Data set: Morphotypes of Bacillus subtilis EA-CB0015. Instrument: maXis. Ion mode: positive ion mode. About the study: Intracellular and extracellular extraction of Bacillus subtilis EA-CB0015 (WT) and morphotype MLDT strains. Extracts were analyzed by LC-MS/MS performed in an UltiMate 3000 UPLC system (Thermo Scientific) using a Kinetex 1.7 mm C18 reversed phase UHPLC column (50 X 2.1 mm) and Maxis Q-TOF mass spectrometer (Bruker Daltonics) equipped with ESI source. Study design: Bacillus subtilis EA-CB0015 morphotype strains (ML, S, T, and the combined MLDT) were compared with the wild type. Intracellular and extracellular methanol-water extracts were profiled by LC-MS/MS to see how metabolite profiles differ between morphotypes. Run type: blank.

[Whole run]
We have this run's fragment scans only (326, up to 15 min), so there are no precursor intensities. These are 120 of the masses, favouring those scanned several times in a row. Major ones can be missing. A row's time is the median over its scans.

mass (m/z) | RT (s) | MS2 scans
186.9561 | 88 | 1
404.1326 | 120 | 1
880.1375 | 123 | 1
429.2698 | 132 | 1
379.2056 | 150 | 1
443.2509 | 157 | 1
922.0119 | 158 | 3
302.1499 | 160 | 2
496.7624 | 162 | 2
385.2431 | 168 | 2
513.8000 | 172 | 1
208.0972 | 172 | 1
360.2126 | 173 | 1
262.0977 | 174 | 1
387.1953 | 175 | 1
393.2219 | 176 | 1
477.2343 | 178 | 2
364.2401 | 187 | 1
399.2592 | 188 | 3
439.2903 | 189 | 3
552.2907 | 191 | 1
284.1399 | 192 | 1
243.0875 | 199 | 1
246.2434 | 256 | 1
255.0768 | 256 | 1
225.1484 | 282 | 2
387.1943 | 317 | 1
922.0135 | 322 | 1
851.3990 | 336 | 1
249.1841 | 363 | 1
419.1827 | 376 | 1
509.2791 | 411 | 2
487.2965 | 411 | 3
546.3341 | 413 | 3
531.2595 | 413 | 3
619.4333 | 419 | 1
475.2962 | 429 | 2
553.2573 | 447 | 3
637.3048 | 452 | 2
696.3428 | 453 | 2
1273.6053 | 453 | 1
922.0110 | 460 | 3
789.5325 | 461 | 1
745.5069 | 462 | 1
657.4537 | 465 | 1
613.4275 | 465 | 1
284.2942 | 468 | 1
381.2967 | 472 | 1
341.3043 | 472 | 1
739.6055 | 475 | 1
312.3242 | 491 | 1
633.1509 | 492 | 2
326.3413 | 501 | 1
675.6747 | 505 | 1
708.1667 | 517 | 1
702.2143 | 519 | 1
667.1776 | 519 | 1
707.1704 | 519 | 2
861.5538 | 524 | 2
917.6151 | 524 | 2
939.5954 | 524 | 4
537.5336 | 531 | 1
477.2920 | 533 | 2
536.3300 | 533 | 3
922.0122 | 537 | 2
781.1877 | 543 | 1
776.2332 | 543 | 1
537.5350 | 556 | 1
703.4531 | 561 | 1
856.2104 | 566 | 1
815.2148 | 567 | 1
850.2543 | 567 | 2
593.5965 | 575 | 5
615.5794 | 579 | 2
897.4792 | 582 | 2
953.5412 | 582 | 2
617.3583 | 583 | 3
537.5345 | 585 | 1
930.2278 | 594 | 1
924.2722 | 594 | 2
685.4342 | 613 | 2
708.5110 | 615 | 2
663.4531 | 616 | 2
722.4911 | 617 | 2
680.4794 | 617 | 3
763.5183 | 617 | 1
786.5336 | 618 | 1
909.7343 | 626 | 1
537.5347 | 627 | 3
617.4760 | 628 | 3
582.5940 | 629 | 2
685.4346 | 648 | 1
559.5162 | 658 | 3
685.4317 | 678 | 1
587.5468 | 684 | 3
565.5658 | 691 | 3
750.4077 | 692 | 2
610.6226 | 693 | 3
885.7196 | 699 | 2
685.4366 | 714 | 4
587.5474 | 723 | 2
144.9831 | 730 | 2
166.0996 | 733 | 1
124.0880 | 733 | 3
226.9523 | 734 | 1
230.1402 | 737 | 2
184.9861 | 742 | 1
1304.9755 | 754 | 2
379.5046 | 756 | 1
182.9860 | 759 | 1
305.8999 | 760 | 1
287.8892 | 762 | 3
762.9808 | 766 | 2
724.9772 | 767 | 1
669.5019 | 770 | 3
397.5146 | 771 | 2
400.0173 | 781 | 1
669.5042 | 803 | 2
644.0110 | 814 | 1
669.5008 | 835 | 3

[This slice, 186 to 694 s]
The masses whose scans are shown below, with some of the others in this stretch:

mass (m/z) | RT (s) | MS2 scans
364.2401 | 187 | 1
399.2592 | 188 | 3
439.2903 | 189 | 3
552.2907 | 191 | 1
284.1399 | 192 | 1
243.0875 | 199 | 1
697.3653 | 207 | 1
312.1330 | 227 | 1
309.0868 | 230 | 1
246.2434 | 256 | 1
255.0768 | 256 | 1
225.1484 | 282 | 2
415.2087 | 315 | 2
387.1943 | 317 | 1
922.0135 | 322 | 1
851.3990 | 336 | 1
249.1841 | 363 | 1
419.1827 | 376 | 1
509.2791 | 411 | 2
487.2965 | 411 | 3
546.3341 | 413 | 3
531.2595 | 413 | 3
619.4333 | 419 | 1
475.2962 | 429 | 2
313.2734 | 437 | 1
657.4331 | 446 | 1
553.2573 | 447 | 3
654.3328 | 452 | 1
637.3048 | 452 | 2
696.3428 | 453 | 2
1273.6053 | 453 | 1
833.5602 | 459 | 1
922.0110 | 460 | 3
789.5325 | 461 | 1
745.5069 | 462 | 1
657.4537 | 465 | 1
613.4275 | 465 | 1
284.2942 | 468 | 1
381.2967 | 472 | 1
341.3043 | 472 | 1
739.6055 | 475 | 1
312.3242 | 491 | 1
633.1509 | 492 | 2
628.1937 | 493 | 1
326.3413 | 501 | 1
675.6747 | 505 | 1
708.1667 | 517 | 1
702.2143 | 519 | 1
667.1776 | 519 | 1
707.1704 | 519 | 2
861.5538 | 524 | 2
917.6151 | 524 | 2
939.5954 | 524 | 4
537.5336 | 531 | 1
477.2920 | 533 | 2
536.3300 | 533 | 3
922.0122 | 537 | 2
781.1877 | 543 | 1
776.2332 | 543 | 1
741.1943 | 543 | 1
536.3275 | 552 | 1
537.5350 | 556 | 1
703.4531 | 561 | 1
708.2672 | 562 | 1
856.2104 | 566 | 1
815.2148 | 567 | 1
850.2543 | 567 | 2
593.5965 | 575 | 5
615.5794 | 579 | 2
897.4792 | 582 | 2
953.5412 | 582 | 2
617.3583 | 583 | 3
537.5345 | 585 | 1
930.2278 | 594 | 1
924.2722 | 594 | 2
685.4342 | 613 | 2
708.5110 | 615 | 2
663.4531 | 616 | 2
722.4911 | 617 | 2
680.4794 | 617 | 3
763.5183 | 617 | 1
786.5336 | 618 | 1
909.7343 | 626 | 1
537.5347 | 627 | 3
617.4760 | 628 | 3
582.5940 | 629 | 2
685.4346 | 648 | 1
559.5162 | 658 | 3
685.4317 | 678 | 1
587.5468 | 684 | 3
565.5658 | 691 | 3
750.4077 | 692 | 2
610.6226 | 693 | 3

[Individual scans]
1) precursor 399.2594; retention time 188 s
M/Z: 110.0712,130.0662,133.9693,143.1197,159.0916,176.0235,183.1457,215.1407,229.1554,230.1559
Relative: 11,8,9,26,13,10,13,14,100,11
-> Best ion formula, uncertain: C19H35N4O5+.
Ranked candidates for C19H34N4O5 [M+H]+: 22% CCC(C)C(NC(=O)C1CCCN1C(=O)C(NC(=O)C(C)N)C(C)C)C(=O)O; 78% not listed

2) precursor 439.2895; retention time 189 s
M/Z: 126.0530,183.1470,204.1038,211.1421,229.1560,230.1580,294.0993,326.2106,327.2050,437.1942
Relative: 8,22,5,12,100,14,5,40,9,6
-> C22H39N4O5+; most likely C22H38N4O5 as [M+H]+. No structure assigned. Likely class: Polypeptides. A better scan would help confirm this.
Ranked candidates for C22H38N4O5 [M+H]+: 11% CC(C)CC(N)C(=O)N1CCCC1C(=O)N1CCCC1C(=O)NC(CC(C)C)C(=O)O; 6% CCC(C)C(N)C(=O)N1CCCC1C(=O)N1CCCC1C(=O)NC(CC(C)C)C(=O)O (in silico); 5% CCC(C)C(N)C(=O)N1CCCC1C(=O)N1CCCC1C(=O)NC(C(=O)O)C(C)CC (in silico); 3% CCC(C)C(NC(=O)C1CCCN1C(=O)C1CCCN1C(=O)C(N)CC(C)C)C(=O)O (in silico); 75% not listed

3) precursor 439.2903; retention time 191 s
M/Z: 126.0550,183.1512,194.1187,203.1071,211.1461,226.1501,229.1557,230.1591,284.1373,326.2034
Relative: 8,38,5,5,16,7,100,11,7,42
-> Best ion formula, uncertain: C22H39N4O5+.

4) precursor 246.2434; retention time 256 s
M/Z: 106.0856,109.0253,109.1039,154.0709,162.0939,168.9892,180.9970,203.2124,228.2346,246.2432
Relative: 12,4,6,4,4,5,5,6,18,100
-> Best ion formula, uncertain: C14H32NO2+.

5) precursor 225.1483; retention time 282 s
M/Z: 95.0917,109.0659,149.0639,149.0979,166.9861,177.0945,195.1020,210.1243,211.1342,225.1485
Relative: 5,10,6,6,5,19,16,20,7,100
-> Best ion formula, uncertain: C13H21O3+.

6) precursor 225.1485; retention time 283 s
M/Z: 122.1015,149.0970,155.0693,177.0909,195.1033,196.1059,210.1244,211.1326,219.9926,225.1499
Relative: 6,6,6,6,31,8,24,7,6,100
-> Best ion formula, uncertain: C13H21O3+.

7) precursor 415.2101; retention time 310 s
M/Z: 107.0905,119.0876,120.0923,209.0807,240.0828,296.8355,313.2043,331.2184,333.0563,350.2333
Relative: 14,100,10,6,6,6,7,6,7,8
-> Best ion formula, uncertain: C24H31O6+. Some main peaks are unassigned, so the spectrum may be mixed.

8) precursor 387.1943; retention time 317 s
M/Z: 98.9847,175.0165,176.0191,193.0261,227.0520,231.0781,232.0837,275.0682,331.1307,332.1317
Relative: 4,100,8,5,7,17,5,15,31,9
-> Best ion formula, uncertain: C19H32O6P+.
Ranked candidates for C19H31O6P [M+H]+: 18% CC(C)(C)c1ccc(OP2(=O)OCC(CO)(CO)CO2)c(C(C)(C)C)c1 (in silico); 82% not listed

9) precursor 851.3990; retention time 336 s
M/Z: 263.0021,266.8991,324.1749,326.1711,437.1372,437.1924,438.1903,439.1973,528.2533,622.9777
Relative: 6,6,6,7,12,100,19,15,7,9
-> Best ion formula, uncertain: C48H60NaO12+.

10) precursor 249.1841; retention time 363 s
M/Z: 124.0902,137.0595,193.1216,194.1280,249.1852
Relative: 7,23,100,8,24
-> [M+H]+ of C16H24O2; best candidate, uncertain: 3',5'-Bis(tert-butyl)-4'-hydroxyacetophenone, CC(=O)c1cc(C(C)(C)C)c(O)c(C(C)(C)C)c1. A better scan would help confirm this.
Ranked candidates for C16H24O2 [M+H]+: 62% 3',5'-Bis(tert-butyl)-4'-hydroxyacetophenone, CC(=O)c1cc(C(C)(C)C)c(O)c(C(C)(C)C)c1; 38% not listed

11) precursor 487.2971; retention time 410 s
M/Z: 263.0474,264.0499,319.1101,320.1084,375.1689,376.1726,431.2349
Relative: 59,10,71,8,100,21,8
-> Best ion formula, uncertain: C29H44O4P+.

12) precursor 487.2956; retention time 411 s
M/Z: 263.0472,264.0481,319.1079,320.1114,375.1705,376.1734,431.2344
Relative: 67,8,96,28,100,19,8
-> [M+H]+ of C29H43O4P; best candidate, uncertain: CC(C)(C)c1cc2c(c(C(C)(C)C)c1)OP(=O)(O)Oc1c(cc(C(C)(C)C)cc1C(C)(C)C)C2. Likely class: Organic phosphoric acids and derivatives.
Ranked candidates for C29H43O4P [M+H]+: 58% CC(C)(C)c1cc2c(c(C(C)(C)C)c1)OP(=O)(O)Oc1c(cc(C(C)(C)C)cc1C(C)(C)C)C2; 42% not listed

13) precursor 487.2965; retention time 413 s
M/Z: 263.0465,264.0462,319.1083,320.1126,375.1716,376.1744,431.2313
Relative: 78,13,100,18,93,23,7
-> [M+H]+ of C29H43O4P; best candidate, uncertain: CC(C)(C)c1cc2c(c(C(C)(C)C)c1)OP(=O)(O)Oc1c(cc(C(C)(C)C)cc1C(C)(C)C)C2.
Ranked candidates for C29H43O4P [M+H]+: 52% CC(C)(C)c1cc2c(c(C(C)(C)C)c1)OP(=O)(O)Oc1c(cc(C(C)(C)C)cc1C(C)(C)C)C2; 4% CC(C)(C)c1ccc2c(C(C)(C)C)c1Cc1c(C(C)(C)C)ccc(c1C(C)(C)C)OP(=O)(O)O2; 4% COP1(=O)Oc2c(cc(C(C)(C)C)cc2C(C)(C)C)-c2cc(C(C)(C)C)cc(C(C)(C)C)c2O1; 4% CC(C)(C)c1cc2c(c(C(C)(C)C)c1)Cc1c(cc(C(C)(C)C)cc1C(C)(C)C)OP(=O)(O)O2; 36% not listed

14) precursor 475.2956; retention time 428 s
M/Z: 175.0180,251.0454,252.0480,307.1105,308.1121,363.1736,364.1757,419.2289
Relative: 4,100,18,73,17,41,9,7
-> C28H44O4P+; most likely C28H43O4P as [M+H]+. No structure assigned. Likely class: Organic phosphoric acids and derivatives.

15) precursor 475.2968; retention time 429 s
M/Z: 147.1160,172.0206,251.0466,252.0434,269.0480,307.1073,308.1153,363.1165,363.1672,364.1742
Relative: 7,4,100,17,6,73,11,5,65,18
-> Composition C28H44O4P+; not identified further. A better scan would help confirm this.

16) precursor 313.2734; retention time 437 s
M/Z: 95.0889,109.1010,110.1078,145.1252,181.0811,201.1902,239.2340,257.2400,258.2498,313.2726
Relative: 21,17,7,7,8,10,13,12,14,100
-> Composition C19H37O3+; not identified further. A better scan would help confirm this.

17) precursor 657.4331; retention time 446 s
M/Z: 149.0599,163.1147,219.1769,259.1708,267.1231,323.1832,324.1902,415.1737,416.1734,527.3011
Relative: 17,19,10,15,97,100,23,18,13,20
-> [M+H]+ of C39H60O8; best candidate, uncertain: CC(C)(C)c1cc(CCC(=O)OCC(CO)(CO)COC(=O)CCc2cc(C(C)(C)C)c(O)c(C(C)(C)C)c2)cc(C(C)(C)C)c1O. Likely class: Benzene and substituted derivatives.
Ranked candidates for C39H60O8 [M+H]+: 63% CC(C)(C)c1cc(CCC(=O)OCC(CO)(CO)COC(=O)CCc2cc(C(C)(C)C)c(O)c(C(C)(C)C)c2)cc(C(C)(C)C)c1O; 7% CC(C)(C)c1cc(CCC(=O)OCC(C)(COC(=O)CCc2cc(C(C)(C)C)c(O)c(C(C)(C)C)c2)C(O)O)cc(C(C)(C)C)c1O; 30% not listed

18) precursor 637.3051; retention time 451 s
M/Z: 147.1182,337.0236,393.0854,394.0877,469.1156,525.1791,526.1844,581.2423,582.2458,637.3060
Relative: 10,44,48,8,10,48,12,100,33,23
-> Best ion formula, uncertain: C33H51O8P2+.

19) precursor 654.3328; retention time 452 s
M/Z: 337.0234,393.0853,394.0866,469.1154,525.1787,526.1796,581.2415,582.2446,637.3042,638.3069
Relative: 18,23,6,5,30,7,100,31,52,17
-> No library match. Formula candidates: C42H44N3O4+ 0.14.

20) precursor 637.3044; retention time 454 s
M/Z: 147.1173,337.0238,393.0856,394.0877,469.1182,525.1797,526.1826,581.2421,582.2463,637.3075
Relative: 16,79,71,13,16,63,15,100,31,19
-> Best ion formula, uncertain: C33H51O8P2+.

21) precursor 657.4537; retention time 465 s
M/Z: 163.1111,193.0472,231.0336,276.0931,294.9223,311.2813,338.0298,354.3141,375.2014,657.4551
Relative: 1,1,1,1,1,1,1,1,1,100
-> Best ion formula, uncertain: C34H66NaO10+. Another ion of the same compound would help confirm this.

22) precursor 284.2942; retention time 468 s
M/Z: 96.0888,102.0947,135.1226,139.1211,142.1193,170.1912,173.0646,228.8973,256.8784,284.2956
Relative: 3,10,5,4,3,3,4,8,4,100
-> Best ion formula, uncertain: C18H38NO+.

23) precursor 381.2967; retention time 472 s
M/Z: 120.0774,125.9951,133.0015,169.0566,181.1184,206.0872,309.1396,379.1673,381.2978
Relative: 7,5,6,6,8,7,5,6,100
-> Composition C21H42NaO4+; not identified further. Another ion of the same compound would help confirm this.

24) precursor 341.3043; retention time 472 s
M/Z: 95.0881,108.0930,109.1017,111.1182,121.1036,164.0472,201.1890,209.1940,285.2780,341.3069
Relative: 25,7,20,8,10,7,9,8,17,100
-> Best ion formula, uncertain: C21H41O3+.

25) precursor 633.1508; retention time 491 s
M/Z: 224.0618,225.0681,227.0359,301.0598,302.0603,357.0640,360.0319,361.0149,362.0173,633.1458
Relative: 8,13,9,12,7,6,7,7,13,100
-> Reads as siloxane background ion. A better scan would help confirm this.

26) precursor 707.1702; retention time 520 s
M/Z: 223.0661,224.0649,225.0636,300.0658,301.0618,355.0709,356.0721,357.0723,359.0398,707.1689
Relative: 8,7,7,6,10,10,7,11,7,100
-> Reads as siloxane background ion. A better scan would help confirm this.

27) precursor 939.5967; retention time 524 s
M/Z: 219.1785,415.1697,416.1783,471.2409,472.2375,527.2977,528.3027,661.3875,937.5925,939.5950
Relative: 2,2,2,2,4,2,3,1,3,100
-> Best ion formula, uncertain: C56H84NaO10+.
Ranked candidates for C56H84O10 [M+Na]+: 38% CC(C)(C)c1cc(CCC(=O)OCC(CO)(COC(=O)CCc2cc(C(C)(C)C)c(O)c(C(C)(C)C)c2)COC(=O)CCc2cc(C(C)(C)C)c(O)c(C(C)(C)C)c2)cc(C(C)(C)C)c1O; 62% not listed

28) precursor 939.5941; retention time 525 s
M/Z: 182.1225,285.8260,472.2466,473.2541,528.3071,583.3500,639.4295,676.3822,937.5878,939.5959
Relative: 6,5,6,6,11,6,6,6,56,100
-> Best ion formula, uncertain: C56H84NaO10+. Another ion of the same compound would help confirm this.

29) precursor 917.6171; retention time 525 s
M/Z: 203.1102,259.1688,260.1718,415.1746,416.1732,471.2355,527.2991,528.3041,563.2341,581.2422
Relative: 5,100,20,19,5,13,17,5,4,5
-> Likely CC(C)(C)c1cc(CCC(=O)OCC(CO)(COC(=O)CCc2cc(C(C)(C)C)c(O)c(C(C)(C)C)c2)COC(=O)CCc2cc(C(C)(C)C)c(O)c(C(C)(C)C)c2)cc(C(C)(C)C)c1O (C56H84O10, [M+H]+).
Ranked candidates for C56H84O10 [M+H]+: 71% CC(C)(C)c1cc(CCC(=O)OCC(CO)(COC(=O)CCc2cc(C(C)(C)C)c(O)c(C(C)(C)C)c2)COC(=O)CCc2cc(C(C)(C)C)c(O)c(C(C)(C)C)c2)cc(C(C)(C)C)c1O; 29% not listed

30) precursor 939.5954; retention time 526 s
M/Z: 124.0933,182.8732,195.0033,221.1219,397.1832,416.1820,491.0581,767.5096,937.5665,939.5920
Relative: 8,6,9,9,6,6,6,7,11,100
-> Comes out with scan 29, and together they fit one molecule, C56H84O10, as [M+H]+ there and [M+Na]+ here. That would make the ion C56H84NaO10+.

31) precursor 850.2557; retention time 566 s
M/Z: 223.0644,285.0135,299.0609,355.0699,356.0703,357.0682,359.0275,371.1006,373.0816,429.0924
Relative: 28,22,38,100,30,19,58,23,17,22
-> Reads as siloxane background ion.

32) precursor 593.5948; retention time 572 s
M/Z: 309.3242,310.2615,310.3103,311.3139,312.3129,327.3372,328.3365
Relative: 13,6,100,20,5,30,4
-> [M+H]+ of C38H76N2O2; probably CCCCCCCCCCCCCCCCCC(=O)NCCNC(=O)CCCCCCCCCCCCCCCCC or a near isomer. Likely class: Fatty Acyls.

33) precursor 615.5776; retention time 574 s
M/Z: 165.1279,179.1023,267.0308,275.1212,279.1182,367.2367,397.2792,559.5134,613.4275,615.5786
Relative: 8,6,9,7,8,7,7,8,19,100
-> Elutes with scan 32, and the two masses fit one molecule, C38H76N2O2, as [M+H]+ there and [M+Na]+ here. That would make the ion C38H76N2NaO2+.

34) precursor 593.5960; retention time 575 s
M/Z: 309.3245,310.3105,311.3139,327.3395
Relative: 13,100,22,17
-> [M+H]+ of C38H76N2O2; probably CCCCCCCCCCCCCCCCCC(=O)NCCNC(=O)CCCCCCCCCCCCCCCCC or a near isomer. Likely class: Fatty Acyls.

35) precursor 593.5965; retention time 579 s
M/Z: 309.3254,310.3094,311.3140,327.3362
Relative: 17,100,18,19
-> [M+H]+ of C38H76N2O2; probably CCCCCCCCCCCCCCCCCC(=O)NCCNC(=O)CCCCCCCCCCCCCCCCC or a near isomer. Likely class: Fatty Acyls.

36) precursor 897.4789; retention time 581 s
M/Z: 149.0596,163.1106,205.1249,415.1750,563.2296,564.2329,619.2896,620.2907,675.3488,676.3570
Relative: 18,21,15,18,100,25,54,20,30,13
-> Best ion formula, uncertain: C53H69O12+.
Ranked candidates for C53H68O12 [M+H]+: 14% CC(C)(C)c1cc(CCC(=O)OCC(COC(=O)CCc2ccc(O)cc2)(COC(=O)CCc2ccc(O)cc2)COC(=O)CCc2cc(C(C)(C)C)c(O)c(C(C)(C)C)c2)ccc1O (in silico); 86% not listed

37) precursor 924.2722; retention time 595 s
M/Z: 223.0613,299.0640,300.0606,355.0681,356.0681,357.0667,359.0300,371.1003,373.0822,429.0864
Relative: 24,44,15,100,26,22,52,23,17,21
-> Reads as siloxane background ion.

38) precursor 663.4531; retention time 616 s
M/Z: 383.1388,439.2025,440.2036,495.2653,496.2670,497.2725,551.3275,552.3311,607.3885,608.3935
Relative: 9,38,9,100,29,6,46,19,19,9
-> Level 2: Tris(2,4-di-tert-butylphenyl)phosphate | C42H63O4P | [M+H]+ | CC(C)(C)c1ccc(OP(=O)(Oc2ccc(C(C)(C)C)cc2C(C)(C)C)Oc2ccc(C(C)(C)C)cc2C(C)(C)C)c(C(C)(C)C)c1

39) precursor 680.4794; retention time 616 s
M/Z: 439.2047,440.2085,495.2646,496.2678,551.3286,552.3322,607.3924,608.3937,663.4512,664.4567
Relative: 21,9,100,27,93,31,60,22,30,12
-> Appears at about the same time as scan 38, and the two masses fit one molecule, C42H63O4P, as [M+H]+ there and [M+NH4]+ here. Likely Tris(2,4-di-tert-butylphenyl)phosphate, CC(C)(C)c1ccc(OP(=O)(Oc2ccc(C(C)(C)C)cc2C(C)(C)C)Oc2ccc(C(C)(C)C)cc2C(C)(C)C)c(C(C)(C)C)c1 (C42H63O4P, [M+NH4]+). Likely class: Organic phosphoric acids and derivatives.
Ranked candidates for C42H63O4P [M+NH4]+: 80% Tris(2,4-di-tert-butylphenyl)phosphate, CC(C)(C)c1ccc(OP(=O)(Oc2ccc(C(C)(C)C)cc2C(C)(C)C)Oc2ccc(C(C)(C)C)cc2C(C)(C)C)c(C(C)(C)C)c1; 20% not listed

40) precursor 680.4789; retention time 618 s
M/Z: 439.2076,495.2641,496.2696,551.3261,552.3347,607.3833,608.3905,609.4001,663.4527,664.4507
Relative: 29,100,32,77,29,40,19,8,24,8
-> Comes out with scan 38, and together they fit one molecule, C42H63O4P, as [M+H]+ there and [M+NH4]+ here. Likely Tris(2,4-di-tert-butylphenyl)phosphate, CC(C)(C)c1ccc(OP(=O)(Oc2ccc(C(C)(C)C)cc2C(C)(C)C)Oc2ccc(C(C)(C)C)cc2C(C)(C)C)c(C(C)(C)C)c1 (C42H63O4P, [M+NH4]+). Likely class: Organic phosphoric acids and derivatives.
Ranked candidates for C42H63O4P [M+NH4]+: 76% Tris(2,4-di-tert-butylphenyl)phosphate, CC(C)(C)c1ccc(OP(=O)(Oc2ccc(C(C)(C)C)cc2C(C)(C)C)Oc2ccc(C(C)(C)C)cc2C(C)(C)C)c(C(C)(C)C)c1; 24% not listed

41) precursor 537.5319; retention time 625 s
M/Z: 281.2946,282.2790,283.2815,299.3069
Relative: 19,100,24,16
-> Tentatively N-[2-(hexadecanoylamino)ethyl]hexadecanamide, CCCCCCCCCCCCCCCC(=O)NCCNC(=O)CCCCCCCCCCCCCCC or a related isomer (C34H68N2O2, [M+H]+). Likely class: Fatty Acyls.

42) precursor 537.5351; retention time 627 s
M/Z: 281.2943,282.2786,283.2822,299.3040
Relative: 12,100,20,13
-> Tentatively N-[2-(hexadecanoylamino)ethyl]hexadecanamide, CCCCCCCCCCCCCCCC(=O)NCCNC(=O)CCCCCCCCCCCCCCC or a related isomer (C34H68N2O2, [M+H]+). Likely class: Fatty Acyls.

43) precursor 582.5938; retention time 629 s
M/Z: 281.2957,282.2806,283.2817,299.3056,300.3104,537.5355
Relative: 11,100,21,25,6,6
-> Tentatively N-[2-(hexadecanoylamino)ethyl]octadecanamide, CCCCCCCCCCCCCCCCCC(=O)NCCNC(=O)CCCCCCCCCCCCCCC or a related isomer (C36H72N2O2, [M+NH4]+).

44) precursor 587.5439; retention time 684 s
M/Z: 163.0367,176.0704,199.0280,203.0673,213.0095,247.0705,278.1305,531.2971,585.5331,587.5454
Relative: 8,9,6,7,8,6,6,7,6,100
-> Best ion formula, uncertain: C36H72N2NaO2+. Another ion of the same compound would help confirm this.

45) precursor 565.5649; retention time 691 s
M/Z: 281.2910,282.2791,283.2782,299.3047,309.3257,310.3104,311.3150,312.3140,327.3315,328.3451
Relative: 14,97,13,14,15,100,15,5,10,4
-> [M+H]+ of C36H72N2O2; probably N-[2-(hexadecanoylamino)ethyl]octadecanamide, CCCCCCCCCCCCCCCCCC(=O)NCCNC(=O)CCCCCCCCCCCCCCC or a near isomer. Likely class: Fatty Acyls.

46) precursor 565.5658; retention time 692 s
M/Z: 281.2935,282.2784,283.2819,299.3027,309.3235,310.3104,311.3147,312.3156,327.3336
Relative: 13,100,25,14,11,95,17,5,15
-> [M+H]+ of C36H72N2O2; probably N-[2-(hexadecanoylamino)ethyl]octadecanamide, CCCCCCCCCCCCCCCCCC(=O)NCCNC(=O)CCCCCCCCCCCCCCC or a near isomer. Likely class: Fatty Acyls. A better scan would help confirm this.

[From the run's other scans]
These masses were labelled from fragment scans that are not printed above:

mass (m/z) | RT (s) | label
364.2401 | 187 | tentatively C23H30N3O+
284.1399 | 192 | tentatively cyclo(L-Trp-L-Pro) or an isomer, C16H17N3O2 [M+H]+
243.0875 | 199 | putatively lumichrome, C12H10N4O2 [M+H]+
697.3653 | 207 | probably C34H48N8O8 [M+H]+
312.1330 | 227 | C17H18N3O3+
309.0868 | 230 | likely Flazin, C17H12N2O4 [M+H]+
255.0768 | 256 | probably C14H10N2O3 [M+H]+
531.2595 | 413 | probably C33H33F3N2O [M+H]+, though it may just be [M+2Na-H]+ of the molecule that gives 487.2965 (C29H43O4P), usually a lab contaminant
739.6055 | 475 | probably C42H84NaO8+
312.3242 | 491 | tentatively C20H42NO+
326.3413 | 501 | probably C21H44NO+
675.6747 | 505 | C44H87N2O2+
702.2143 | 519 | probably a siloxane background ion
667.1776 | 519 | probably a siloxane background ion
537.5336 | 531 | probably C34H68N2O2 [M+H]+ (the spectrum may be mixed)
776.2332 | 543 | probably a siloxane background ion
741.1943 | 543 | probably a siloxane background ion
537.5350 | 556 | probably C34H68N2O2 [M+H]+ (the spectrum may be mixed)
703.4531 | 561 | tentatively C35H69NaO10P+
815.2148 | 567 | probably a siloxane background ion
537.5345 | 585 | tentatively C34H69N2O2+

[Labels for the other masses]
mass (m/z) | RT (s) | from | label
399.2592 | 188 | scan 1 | tentatively C19H35N4O5+
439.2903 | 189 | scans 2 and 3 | probably C22H38N4O5 [M+H]+
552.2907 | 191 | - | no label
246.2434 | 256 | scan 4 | tentatively C14H32NO2+
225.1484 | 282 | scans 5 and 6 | tentatively C13H21O3+
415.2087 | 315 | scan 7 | tentatively C24H31O6+ (the spectrum may be mixed)
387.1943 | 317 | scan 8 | tentatively C19H32O6P+
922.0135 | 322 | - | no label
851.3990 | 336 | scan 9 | tentatively C48H60NaO12+
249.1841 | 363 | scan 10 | tentatively 3',5'-Bis(tert-butyl)-4'-hydroxyacetophenone, C16H24O2 [M+H]+, usually a lab contaminant
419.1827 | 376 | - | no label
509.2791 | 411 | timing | probably [M+Na]+ of the molecule that gives 487.2965 (C29H43O4P), usually a lab contaminant
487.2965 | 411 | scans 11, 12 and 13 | tentatively CC(C)(C)c1cc2c(c(C(C)(C)C)c1)OP(=O)(O)Oc1c(cc(C(C)(C)C)cc1C(C)(C)C)C2, C29H43O4P [M+H]+, usually a lab contaminant
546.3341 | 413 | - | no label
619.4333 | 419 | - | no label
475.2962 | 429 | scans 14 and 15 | probably C28H43O4P [M+H]+
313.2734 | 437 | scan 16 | probably C19H37O3+
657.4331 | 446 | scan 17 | tentatively CC(C)(C)c1cc(CCC(=O)OCC(CO)(CO)COC(=O)CCc2cc(C(C)(C)C)c(O)c(C(C)(C)C)c2)cc(C(C)(C)C)c1O, C39H60O8 [M+H]+, usually a lab contaminant
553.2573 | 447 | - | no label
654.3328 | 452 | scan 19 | no label
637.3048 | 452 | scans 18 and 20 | tentatively C33H51O8P2+
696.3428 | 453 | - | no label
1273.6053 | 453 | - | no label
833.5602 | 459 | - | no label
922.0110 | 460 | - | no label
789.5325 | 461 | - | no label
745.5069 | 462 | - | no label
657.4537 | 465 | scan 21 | tentatively C34H66NaO10+
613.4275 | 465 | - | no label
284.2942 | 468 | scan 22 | tentatively C18H38NO+
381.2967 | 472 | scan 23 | probably C21H42NaO4+
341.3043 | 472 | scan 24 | tentatively C21H41O3+
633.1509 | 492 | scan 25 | probably a siloxane background ion
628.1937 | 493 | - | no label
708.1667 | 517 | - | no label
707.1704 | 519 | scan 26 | probably a siloxane background ion
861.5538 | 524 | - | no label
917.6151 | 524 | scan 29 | likely CC(C)(C)c1cc(CCC(=O)OCC(CO)(COC(=O)CCc2cc(C(C)(C)C)c(O)c(C(C)(C)C)c2)COC(=O)CCc2cc(C(C)(C)C)c(O)c(C(C)(C)C)c2)cc(C(C)(C)C)c1O, C56H84O10 [M+H]+, usually a lab contaminant
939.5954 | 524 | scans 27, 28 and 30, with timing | probably [M+Na]+ of the molecule that gives 917.6151 (C56H84O10), usually a lab contaminant
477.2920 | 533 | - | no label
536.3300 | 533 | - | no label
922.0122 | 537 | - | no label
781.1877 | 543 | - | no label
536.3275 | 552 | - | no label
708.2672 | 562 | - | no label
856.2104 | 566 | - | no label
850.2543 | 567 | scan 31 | probably a siloxane background ion
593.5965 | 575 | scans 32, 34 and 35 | likely CCCCCCCCCCCCCCCCCC(=O)NCCNC(=O)CCCCCCCCCCCCCCCCC or an isomer, C38H76N2O2 [M+H]+, usually a lab contaminant
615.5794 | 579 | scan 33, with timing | probably [M+Na]+ of the molecule that gives 593.5965 (C38H76N2O2), usually a lab contaminant
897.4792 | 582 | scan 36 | tentatively C53H69O12+
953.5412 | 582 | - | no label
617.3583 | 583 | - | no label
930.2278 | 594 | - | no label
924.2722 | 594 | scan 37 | probably a siloxane background ion
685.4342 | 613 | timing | probably [M+Na]+ of the molecule that gives 663.4531 (putatively Tris(2,4-di-tert-butylphenyl)phosphate), usually a lab contaminant
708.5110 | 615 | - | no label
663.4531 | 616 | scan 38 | putatively Tris(2,4-di-tert-butylphenyl)phosphate, C42H63O4P [M+H]+, usually a lab contaminant
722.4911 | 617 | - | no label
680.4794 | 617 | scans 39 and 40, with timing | probably [M+NH4]+ of the molecule that gives 663.4531 (putatively Tris(2,4-di-tert-butylphenyl)phosphate), usually a lab contaminant
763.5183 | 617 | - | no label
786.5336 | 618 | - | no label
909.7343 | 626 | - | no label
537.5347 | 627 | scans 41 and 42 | tentatively N-[2-(hexadecanoylamino)ethyl]hexadecanamide or an isomer, C34H68N2O2 [M+H]+, usually a lab contaminant
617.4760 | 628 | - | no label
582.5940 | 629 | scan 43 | tentatively N-[2-(hexadecanoylamino)ethyl]octadecanamide or an isomer, C36H72N2O2 [M+NH4]+, usually a lab contaminant
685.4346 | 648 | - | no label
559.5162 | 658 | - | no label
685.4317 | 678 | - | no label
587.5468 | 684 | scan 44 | tentatively C36H72N2NaO2+
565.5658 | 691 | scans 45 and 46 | likely N-[2-(hexadecanoylamino)ethyl]octadecanamide or an isomer, C36H72N2O2 [M+H]+, usually a lab contaminant
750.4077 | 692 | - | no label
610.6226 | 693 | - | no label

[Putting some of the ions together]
- At 411 s, 2 masses probably come from one molecule, tentatively CC(C)(C)c1cc2c(c(C(C)(C)C)c1)OP(=O)(O)Oc1c(cc(C(C)(C)C)cc1C(C)(C)C)C2 (C29H43O4P), usually a lab contaminant: 487.2965 [M+H]+ and 509.2791 [M+Na]+.
- At 524 s, 2 masses probably come from one molecule, likely CC(C)(C)c1cc(CCC(=O)OCC(CO)(COC(=O)CCc2cc(C(C)(C)C)c(O)c(C(C)(C)C)c2)COC(=O)CCc2cc(C(C)(C)C)c(O)c(C(C)(C)C)c2)cc(C(C)(C)C)c1O (C56H84O10), usually a lab contaminant: 917.6151 [M+H]+ and 939.5954 [M+Na]+.
- At 575 s, 2 masses probably come from one molecule, likely CCCCCCCCCCCCCCCCCC(=O)NCCNC(=O)CCCCCCCCCCCCCCCCC or an isomer (C38H76N2O2), usually a lab contaminant: 593.5965 [M+H]+ and 615.5794 [M+Na]+.
- At 616 s, 3 masses probably come from one molecule, putatively Tris(2,4-di-tert-butylphenyl)phosphate (C42H63O4P), usually a lab contaminant: 663.4531 [M+H]+, 685.4342 [M+Na]+ and 680.4794 [M+NH4]+.